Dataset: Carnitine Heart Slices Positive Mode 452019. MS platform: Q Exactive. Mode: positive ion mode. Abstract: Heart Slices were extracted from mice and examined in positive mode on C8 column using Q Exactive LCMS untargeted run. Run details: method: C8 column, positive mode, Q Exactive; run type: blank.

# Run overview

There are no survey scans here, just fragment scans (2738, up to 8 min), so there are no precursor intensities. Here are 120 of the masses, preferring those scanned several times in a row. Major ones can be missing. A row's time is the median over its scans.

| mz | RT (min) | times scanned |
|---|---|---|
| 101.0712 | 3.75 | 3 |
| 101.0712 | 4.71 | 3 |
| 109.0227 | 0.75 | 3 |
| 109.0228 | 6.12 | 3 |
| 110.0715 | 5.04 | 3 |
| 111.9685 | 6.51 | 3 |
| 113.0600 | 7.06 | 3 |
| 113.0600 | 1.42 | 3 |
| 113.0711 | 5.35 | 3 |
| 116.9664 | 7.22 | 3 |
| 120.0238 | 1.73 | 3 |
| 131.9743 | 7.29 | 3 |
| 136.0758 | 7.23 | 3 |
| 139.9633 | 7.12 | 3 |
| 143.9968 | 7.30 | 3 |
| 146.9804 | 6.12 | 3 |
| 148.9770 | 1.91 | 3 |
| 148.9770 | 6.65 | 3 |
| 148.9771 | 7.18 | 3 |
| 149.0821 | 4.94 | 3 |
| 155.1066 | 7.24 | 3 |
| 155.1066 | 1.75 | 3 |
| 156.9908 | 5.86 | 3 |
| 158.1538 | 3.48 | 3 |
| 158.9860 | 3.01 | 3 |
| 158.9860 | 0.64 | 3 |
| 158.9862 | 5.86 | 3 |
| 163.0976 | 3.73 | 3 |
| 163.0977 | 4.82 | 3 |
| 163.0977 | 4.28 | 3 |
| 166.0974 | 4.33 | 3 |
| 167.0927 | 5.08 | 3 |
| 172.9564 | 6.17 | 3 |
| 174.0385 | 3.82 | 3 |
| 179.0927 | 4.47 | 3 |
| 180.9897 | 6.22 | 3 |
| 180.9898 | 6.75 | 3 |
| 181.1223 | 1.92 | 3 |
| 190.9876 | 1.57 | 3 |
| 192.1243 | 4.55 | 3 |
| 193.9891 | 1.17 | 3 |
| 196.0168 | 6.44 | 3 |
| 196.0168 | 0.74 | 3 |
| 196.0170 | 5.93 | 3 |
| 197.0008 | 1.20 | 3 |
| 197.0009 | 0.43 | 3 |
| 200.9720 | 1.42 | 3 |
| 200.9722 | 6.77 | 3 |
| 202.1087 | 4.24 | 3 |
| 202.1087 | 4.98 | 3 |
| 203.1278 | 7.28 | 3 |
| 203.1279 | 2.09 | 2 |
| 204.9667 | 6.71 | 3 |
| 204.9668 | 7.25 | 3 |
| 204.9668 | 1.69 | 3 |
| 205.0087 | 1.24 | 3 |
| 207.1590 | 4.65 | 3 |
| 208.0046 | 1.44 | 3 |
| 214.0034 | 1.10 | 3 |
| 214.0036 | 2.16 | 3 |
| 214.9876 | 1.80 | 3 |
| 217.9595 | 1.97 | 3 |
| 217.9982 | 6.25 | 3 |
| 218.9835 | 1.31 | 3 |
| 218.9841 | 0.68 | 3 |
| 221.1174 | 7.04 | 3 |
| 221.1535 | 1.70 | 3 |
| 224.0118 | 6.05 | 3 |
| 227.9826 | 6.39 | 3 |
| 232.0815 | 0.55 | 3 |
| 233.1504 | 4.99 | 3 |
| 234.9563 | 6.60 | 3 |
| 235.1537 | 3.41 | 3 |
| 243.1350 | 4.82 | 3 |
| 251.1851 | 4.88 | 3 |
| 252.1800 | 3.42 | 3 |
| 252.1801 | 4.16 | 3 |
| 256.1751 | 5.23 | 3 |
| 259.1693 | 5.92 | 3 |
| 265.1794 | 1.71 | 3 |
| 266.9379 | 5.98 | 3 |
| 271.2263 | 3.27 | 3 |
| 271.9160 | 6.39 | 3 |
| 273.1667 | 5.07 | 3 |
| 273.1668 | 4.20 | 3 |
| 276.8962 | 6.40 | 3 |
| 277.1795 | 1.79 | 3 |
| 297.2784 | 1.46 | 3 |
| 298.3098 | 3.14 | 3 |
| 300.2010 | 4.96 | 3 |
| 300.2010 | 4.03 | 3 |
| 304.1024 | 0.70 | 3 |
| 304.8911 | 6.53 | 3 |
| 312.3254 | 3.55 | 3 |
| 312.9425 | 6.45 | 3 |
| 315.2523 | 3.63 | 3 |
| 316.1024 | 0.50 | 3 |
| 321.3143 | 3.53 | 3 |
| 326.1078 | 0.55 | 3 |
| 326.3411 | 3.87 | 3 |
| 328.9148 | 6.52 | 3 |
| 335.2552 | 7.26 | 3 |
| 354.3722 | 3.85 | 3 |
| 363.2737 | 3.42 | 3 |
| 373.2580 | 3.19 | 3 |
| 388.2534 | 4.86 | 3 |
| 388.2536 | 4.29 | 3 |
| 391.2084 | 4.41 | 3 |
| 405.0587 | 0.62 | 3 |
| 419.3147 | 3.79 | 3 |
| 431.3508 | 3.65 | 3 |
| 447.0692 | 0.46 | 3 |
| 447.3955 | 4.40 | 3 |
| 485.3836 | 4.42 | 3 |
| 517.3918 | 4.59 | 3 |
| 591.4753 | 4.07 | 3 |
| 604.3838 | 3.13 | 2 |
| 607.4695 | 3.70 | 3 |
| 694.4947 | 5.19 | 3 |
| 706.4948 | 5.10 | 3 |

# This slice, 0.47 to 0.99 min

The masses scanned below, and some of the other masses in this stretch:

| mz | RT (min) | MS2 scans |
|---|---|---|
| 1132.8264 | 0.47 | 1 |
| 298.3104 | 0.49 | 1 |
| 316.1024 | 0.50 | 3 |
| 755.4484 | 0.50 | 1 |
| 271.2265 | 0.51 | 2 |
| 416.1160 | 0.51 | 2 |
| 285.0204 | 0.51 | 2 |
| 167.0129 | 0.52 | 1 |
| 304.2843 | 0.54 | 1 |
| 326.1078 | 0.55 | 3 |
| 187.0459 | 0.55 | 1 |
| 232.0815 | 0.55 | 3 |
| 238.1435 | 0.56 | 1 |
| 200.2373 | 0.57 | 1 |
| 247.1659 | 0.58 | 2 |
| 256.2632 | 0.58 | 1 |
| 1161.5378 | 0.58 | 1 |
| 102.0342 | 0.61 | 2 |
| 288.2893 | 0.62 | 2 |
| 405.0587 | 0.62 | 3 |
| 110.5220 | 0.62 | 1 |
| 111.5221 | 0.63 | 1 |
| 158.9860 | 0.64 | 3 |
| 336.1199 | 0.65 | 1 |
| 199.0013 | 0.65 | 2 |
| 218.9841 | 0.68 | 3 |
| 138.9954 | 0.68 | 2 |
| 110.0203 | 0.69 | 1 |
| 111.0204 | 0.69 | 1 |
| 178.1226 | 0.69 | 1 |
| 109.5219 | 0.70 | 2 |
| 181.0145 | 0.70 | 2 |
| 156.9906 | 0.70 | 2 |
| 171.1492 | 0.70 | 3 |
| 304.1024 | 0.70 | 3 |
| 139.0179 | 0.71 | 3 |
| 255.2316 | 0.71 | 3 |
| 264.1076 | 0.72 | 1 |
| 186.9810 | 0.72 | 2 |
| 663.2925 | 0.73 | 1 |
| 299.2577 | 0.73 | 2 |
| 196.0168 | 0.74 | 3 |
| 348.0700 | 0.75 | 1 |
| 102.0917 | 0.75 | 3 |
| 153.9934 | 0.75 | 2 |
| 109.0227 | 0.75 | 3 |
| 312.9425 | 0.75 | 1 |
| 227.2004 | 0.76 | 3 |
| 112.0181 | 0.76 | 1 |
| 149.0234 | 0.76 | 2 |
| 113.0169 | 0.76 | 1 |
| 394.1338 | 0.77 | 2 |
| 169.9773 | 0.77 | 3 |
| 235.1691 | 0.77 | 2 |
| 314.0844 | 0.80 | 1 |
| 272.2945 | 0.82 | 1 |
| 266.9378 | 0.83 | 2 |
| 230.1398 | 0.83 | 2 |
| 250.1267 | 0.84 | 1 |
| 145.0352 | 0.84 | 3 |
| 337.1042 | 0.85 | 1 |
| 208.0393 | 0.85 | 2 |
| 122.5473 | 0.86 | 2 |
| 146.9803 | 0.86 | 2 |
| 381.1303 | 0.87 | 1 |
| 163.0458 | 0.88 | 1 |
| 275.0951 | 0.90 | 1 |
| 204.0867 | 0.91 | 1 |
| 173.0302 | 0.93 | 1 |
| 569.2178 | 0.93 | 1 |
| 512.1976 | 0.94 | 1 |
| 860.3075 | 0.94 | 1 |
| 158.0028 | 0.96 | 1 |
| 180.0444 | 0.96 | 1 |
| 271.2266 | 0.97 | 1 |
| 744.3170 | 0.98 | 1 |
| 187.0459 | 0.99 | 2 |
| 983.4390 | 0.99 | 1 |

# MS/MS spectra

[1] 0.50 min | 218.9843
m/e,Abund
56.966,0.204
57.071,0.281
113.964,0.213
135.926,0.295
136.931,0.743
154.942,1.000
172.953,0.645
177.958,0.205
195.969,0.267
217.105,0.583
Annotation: Likely inorganic or metal-containing ion. This scan alone may not settle the call.

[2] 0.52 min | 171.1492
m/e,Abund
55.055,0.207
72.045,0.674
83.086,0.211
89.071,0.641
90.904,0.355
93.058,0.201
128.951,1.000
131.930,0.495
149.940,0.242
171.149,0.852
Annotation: Tentative composition C9H19N2O+.

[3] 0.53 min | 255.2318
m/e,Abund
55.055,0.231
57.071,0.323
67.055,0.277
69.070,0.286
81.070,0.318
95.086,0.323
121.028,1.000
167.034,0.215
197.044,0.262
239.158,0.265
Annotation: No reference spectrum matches. No confident formula. Low-mass fragments fit 95.086 C7H11+, 81.070 C6H9+, 69.070 C5H9+, 67.055 C5H7+, 57.071 C4H9+.

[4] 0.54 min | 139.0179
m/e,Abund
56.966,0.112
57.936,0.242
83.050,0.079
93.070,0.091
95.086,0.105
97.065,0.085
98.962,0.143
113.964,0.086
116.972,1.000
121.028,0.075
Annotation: Likely inorganic or metal-containing ion. This scan alone may not settle the call.

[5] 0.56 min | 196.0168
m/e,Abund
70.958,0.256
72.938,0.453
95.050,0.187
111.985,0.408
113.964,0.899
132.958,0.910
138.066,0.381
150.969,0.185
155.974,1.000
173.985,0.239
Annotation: Likely inorganic or metal-containing ion.

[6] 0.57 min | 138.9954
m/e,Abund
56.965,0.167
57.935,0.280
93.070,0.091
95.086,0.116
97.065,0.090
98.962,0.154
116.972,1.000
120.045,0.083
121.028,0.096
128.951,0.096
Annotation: Likely inorganic or metal-containing ion.

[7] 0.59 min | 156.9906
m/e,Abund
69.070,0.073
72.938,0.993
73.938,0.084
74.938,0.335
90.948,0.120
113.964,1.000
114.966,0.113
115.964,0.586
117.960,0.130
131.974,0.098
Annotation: Likely inorganic or metal-containing ion.

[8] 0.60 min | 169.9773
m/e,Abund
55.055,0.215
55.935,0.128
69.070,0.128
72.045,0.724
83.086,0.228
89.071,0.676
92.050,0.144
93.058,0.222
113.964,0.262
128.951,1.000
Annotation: Likely inorganic or metal-containing ion.

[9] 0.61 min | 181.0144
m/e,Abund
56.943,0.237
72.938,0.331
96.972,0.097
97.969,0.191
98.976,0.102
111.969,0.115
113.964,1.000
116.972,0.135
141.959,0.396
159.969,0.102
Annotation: Likely inorganic or metal-containing ion.

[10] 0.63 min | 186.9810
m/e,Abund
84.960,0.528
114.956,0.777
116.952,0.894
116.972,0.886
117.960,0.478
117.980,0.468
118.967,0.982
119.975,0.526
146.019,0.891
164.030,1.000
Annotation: Likely inorganic or metal-containing ion. This scan alone may not settle the call.

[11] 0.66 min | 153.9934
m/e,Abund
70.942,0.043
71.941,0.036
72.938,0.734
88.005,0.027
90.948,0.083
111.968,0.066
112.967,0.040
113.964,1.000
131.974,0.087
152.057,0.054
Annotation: Likely inorganic or metal-containing ion.

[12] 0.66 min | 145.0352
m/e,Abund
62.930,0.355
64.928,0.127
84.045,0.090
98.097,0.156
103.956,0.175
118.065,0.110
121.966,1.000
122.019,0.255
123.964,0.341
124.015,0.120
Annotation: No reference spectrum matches. No confident formula.

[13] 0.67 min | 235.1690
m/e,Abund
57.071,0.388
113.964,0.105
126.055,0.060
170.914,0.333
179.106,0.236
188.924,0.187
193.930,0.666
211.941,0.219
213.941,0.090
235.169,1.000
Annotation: Ion C15H23O2+, likely [M+H]+ of C15H22O2; structure open.

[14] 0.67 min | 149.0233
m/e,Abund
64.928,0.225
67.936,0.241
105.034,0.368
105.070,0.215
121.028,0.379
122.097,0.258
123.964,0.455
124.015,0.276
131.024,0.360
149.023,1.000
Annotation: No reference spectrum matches. No confident formula. Mass differences fit CO to 121.028, CO2 to 105.034.

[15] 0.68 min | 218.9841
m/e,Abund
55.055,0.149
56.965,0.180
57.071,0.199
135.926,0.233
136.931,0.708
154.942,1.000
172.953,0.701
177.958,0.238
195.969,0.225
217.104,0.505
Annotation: Likely inorganic or metal-containing ion. This scan alone may not settle the call.

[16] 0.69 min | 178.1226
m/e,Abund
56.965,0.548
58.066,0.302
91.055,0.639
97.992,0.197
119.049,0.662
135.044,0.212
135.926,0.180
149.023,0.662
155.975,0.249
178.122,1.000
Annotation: Ion C11H16NO+, likely [M+H]+ of C11H15NO; structure open.
Peak formulas, by exact mass:
58.066 = C3H8N+
91.055 = C7H7+
119.049 = C8H7O+
178.122 = C11H16NO+ precursor

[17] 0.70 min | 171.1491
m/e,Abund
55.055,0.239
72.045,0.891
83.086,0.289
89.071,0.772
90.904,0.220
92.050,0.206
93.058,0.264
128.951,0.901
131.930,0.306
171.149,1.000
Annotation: Tentative composition C9H19N2O+.

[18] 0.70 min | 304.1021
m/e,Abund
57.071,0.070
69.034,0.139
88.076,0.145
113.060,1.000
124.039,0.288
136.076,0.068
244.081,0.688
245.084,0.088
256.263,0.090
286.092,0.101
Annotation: Ion formula C12H18NO8+; adduct and structure open.
Peak formulas, by exact mass:
57.071 = C4H9+
69.034 = C4H5O+
88.076 = C4H10NO+
113.060 = C6H9O2+
124.039 = C6H6NO2+
136.076 = C8H10NO+
244.081 = C10H14NO6+
286.092 = C12H16NO7+

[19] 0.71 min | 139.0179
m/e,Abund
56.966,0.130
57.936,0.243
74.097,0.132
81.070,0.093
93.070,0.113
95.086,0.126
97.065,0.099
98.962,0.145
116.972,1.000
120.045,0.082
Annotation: Likely inorganic or metal-containing ion. This scan alone may not settle the call.

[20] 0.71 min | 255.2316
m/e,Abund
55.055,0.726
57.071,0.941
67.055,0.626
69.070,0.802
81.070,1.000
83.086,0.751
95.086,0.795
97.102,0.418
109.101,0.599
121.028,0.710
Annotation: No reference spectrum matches. No confident formula. Low-mass fragments fit 109.101 C8H13+, 97.102 C7H13+, 95.086 C7H11+, 83.086 C6H11+, 81.070 C6H9+, 69.070 C5H9+, 67.055 C5H7+, 57.071 C4H9+.

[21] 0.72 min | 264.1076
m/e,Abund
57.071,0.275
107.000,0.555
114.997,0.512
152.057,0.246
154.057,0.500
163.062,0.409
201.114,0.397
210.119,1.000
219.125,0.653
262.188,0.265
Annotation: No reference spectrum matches. No confident formula. Low-mass fragments fit 57.071 C4H9+.

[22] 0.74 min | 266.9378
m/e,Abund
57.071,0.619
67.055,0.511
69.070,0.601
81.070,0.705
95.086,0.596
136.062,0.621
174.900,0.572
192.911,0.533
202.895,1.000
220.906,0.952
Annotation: Likely inorganic or metal-containing ion. This scan alone may not settle the call.

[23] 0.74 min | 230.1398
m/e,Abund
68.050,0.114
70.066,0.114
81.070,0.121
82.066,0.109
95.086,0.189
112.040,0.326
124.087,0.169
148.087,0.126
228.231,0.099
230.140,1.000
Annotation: Tentative composition C12H16N5+. This scan alone may not settle the call.
Peak formulas, by exact mass:
68.050 = C4H6N+
70.066 = C4H8N+
81.070 = C6H9+
82.066 = C5H8N+
95.086 = C7H11+
124.087 = C6H10N3+
148.087 = C8H10N3+
230.140 = C12H16N5+ precursor

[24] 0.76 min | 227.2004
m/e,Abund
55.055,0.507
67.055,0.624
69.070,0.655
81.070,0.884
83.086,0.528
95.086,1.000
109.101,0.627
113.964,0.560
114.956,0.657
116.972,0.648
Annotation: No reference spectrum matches. No confident formula. Low-mass fragments fit 109.101 C8H13+, 95.086 C7H11+, 83.086 C6H11+, 81.070 C6H9+, 69.070 C5H9+, 67.055 C5H7+.

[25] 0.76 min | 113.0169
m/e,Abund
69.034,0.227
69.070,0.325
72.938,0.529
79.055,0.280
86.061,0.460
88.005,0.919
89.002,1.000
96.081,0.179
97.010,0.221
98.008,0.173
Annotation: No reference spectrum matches. No confident formula.

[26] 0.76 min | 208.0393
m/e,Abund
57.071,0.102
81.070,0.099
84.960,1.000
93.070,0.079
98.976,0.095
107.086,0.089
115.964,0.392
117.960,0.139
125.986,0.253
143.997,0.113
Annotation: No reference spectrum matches. No confident formula. Low-mass fragments fit 57.071 C4H9+.

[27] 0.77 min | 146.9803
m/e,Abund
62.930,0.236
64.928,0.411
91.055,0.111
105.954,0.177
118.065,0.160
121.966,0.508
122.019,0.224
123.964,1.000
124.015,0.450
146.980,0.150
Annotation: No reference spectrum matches. No confident formula.

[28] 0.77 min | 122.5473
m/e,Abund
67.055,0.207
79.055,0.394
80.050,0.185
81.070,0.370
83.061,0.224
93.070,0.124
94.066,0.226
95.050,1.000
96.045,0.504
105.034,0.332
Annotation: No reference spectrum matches. No confident formula.

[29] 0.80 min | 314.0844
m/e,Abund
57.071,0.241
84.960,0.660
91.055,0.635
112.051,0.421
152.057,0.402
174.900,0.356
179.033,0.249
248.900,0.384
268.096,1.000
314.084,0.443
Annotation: Ion formula C11H17NNaO8+; adduct and structure open. Another ion of the same compound would help confirm this.
Peak formulas, by exact mass:
57.071 = C4H9+
91.055 = C7H7+
179.033 = C9H7O4+
314.084 = C11H17NNaO8+ precursor

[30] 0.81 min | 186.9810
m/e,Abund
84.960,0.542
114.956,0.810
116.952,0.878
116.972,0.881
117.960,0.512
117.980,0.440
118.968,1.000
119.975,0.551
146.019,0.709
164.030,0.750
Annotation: Likely inorganic or metal-containing ion.

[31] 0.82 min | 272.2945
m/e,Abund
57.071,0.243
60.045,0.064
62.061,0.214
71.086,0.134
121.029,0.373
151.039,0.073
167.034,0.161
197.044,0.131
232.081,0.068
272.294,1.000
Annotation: Ion C17H38NO+, likely [M+H]+ of C17H37NO; structure open.

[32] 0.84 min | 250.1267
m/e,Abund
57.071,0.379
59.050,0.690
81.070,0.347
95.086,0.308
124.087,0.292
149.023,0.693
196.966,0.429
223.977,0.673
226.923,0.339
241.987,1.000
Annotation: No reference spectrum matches. No confident formula. Low-mass fragments fit 124.087 C6H10N3+, 95.086 C7H11+, 81.070 C6H9+.

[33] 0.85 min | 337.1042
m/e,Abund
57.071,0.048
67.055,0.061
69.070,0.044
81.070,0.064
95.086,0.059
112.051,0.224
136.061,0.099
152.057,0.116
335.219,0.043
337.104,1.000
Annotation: Tentative composition C18H18NaO5+. This spectrum alone may not be enough to confirm it.

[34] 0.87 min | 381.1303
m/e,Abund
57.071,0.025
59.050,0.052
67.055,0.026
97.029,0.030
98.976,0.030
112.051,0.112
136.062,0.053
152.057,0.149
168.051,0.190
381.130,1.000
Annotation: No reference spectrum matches. Candidate ion formulas, none certain: C18H17N6O4+ 0.24. Low-mass fragments fit 136.062 C5H6N5+, 112.051 C4H6N3O+, 97.029 C5H5O2+, 67.055 C5H7+, 59.050 C3H7O+, 57.071 C4H9+.

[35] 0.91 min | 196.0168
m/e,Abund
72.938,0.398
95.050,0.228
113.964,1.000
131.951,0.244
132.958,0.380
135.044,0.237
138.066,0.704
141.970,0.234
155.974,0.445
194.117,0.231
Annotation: Likely inorganic or metal-containing ion.

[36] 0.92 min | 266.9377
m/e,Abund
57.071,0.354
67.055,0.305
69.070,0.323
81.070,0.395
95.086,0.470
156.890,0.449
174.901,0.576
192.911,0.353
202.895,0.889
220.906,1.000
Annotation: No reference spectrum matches. No confident formula. Low-mass fragments fit 57.071 C4H9+.

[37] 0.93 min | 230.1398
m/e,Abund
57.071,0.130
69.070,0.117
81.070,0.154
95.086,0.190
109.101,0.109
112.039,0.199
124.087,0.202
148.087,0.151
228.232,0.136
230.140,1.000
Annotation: Tentative composition C12H16N5+. Class: Diazines.
Peak formulas, by exact mass:
57.071 = C4H9+
69.070 = C5H9+
81.070 = C6H9+
95.086 = C7H11+
109.101 = C8H13+
124.087 = C6H10N3+
148.087 = C8H10N3+
230.140 = C12H16N5+ precursor

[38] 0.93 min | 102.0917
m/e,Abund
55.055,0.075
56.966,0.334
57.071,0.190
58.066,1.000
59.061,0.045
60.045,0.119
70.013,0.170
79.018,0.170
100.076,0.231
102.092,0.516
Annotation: Ion formula C5H12NO+; adduct and structure open.
Peak formulas, by exact mass:
55.055 = C4H7+
57.071 = C4H9+
58.066 = C3H8N+
60.045 = C2H6NO+
102.092 = C5H12NO+ precursor

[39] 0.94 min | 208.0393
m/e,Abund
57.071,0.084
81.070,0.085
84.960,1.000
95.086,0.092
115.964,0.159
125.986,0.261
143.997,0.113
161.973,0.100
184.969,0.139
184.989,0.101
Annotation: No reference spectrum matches. No confident formula. Low-mass fragments fit 57.071 C4H9+.

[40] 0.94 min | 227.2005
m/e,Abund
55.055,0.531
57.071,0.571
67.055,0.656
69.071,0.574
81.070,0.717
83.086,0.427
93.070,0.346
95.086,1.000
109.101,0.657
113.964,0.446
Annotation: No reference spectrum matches. No confident formula. Low-mass fragments fit 109.101 C8H13+, 95.086 C7H11+, 83.086 C6H11+, 81.070 C6H9+, 69.071 C5H9+, 67.055 C5H7+, 57.071 C4H9+, 55.055 C4H7+.

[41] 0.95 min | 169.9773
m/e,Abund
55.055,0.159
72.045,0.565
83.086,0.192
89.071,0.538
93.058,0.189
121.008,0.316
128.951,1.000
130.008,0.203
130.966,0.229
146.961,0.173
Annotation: Likely inorganic or metal-containing ion.

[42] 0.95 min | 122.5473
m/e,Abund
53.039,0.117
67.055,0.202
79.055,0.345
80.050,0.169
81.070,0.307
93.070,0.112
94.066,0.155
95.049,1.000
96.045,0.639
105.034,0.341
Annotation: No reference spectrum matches. No confident formula.

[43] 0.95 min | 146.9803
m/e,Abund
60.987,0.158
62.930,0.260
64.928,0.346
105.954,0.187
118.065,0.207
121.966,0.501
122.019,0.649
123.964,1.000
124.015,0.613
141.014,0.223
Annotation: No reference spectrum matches. No confident formula.

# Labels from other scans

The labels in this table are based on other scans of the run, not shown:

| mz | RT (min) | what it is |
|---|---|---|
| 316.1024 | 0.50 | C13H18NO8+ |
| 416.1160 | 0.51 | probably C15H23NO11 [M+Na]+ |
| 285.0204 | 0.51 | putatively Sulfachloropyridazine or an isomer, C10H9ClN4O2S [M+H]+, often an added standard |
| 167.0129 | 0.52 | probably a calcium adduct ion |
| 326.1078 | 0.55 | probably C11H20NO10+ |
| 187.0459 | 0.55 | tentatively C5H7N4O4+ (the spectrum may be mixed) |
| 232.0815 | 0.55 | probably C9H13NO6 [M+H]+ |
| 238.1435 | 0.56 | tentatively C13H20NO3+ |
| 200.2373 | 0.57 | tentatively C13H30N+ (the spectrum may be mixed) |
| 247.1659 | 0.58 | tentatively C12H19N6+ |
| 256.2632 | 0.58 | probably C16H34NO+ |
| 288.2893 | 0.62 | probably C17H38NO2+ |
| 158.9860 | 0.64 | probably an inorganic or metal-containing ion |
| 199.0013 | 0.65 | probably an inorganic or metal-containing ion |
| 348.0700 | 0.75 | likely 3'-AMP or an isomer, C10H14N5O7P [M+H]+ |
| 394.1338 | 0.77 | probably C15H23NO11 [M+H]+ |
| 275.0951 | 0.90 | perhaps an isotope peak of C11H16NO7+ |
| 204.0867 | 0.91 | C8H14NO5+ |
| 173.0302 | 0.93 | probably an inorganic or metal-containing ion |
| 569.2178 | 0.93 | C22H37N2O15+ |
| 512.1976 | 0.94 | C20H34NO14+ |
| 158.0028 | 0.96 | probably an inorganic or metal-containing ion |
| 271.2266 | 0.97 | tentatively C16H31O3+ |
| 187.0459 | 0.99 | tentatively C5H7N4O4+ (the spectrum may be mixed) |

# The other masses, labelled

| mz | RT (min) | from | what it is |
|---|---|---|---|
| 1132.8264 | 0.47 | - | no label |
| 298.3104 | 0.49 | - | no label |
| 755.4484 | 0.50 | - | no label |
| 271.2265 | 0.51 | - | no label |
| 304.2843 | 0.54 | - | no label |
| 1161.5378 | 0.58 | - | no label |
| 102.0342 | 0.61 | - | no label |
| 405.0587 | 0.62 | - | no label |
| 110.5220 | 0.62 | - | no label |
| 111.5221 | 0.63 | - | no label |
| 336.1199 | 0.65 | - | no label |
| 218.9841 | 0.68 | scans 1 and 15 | probably an inorganic or metal-containing ion |
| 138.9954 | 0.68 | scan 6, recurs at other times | probably an inorganic or metal-containing ion (perhaps background, or a peak's tail) |
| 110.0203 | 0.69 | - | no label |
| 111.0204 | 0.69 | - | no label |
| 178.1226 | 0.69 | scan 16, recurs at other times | probably C11H15NO [M+H]+ (perhaps background, or a peak's tail) |
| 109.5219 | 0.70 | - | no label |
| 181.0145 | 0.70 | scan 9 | probably an inorganic or metal-containing ion |
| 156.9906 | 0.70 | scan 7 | probably an inorganic or metal-containing ion |
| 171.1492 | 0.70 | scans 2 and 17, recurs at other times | tentatively C9H19N2O+ (perhaps background, or a peak's tail) |
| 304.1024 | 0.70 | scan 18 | C12H18NO8+ |
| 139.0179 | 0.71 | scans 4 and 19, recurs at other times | probably an inorganic or metal-containing ion (perhaps background, or a peak's tail) |
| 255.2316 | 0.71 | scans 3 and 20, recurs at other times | no label (perhaps background, or a peak's tail) |
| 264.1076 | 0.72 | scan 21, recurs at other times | no label (perhaps background, or a peak's tail) |
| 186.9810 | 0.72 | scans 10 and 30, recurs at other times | probably an inorganic or metal-containing ion (perhaps background, or a peak's tail) |
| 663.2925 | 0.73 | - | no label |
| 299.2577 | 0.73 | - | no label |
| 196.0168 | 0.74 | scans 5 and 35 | probably an inorganic or metal-containing ion |
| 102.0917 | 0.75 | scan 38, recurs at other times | C5H12NO+ (perhaps background, or a peak's tail) |
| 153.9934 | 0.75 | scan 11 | probably an inorganic or metal-containing ion |
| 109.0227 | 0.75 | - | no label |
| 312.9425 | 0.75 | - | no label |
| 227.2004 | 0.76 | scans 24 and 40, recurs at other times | no label (perhaps background, or a peak's tail) |
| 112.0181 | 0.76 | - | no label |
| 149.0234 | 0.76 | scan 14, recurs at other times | no label (perhaps background, or a peak's tail) |
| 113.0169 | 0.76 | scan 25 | no label |
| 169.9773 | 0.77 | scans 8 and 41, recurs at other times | probably an inorganic or metal-containing ion (perhaps background, or a peak's tail) |
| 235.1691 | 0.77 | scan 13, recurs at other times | probably C15H22O2 [M+H]+ (perhaps background, or a peak's tail) |
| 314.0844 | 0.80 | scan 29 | probably C11H17NNaO8+ |
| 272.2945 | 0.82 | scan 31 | probably C17H37NO [M+H]+ |
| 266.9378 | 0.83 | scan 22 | probably an inorganic or metal-containing ion |
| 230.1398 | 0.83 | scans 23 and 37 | tentatively C12H16N5+ |
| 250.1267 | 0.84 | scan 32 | no label |
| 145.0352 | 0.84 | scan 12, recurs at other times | no label (perhaps background, or a peak's tail) |
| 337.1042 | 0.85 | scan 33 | tentatively C18H18NaO5+ |
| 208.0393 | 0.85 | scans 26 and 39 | no label |
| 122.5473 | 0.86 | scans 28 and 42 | no label |
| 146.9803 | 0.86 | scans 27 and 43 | no label |
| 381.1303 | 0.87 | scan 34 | no label |
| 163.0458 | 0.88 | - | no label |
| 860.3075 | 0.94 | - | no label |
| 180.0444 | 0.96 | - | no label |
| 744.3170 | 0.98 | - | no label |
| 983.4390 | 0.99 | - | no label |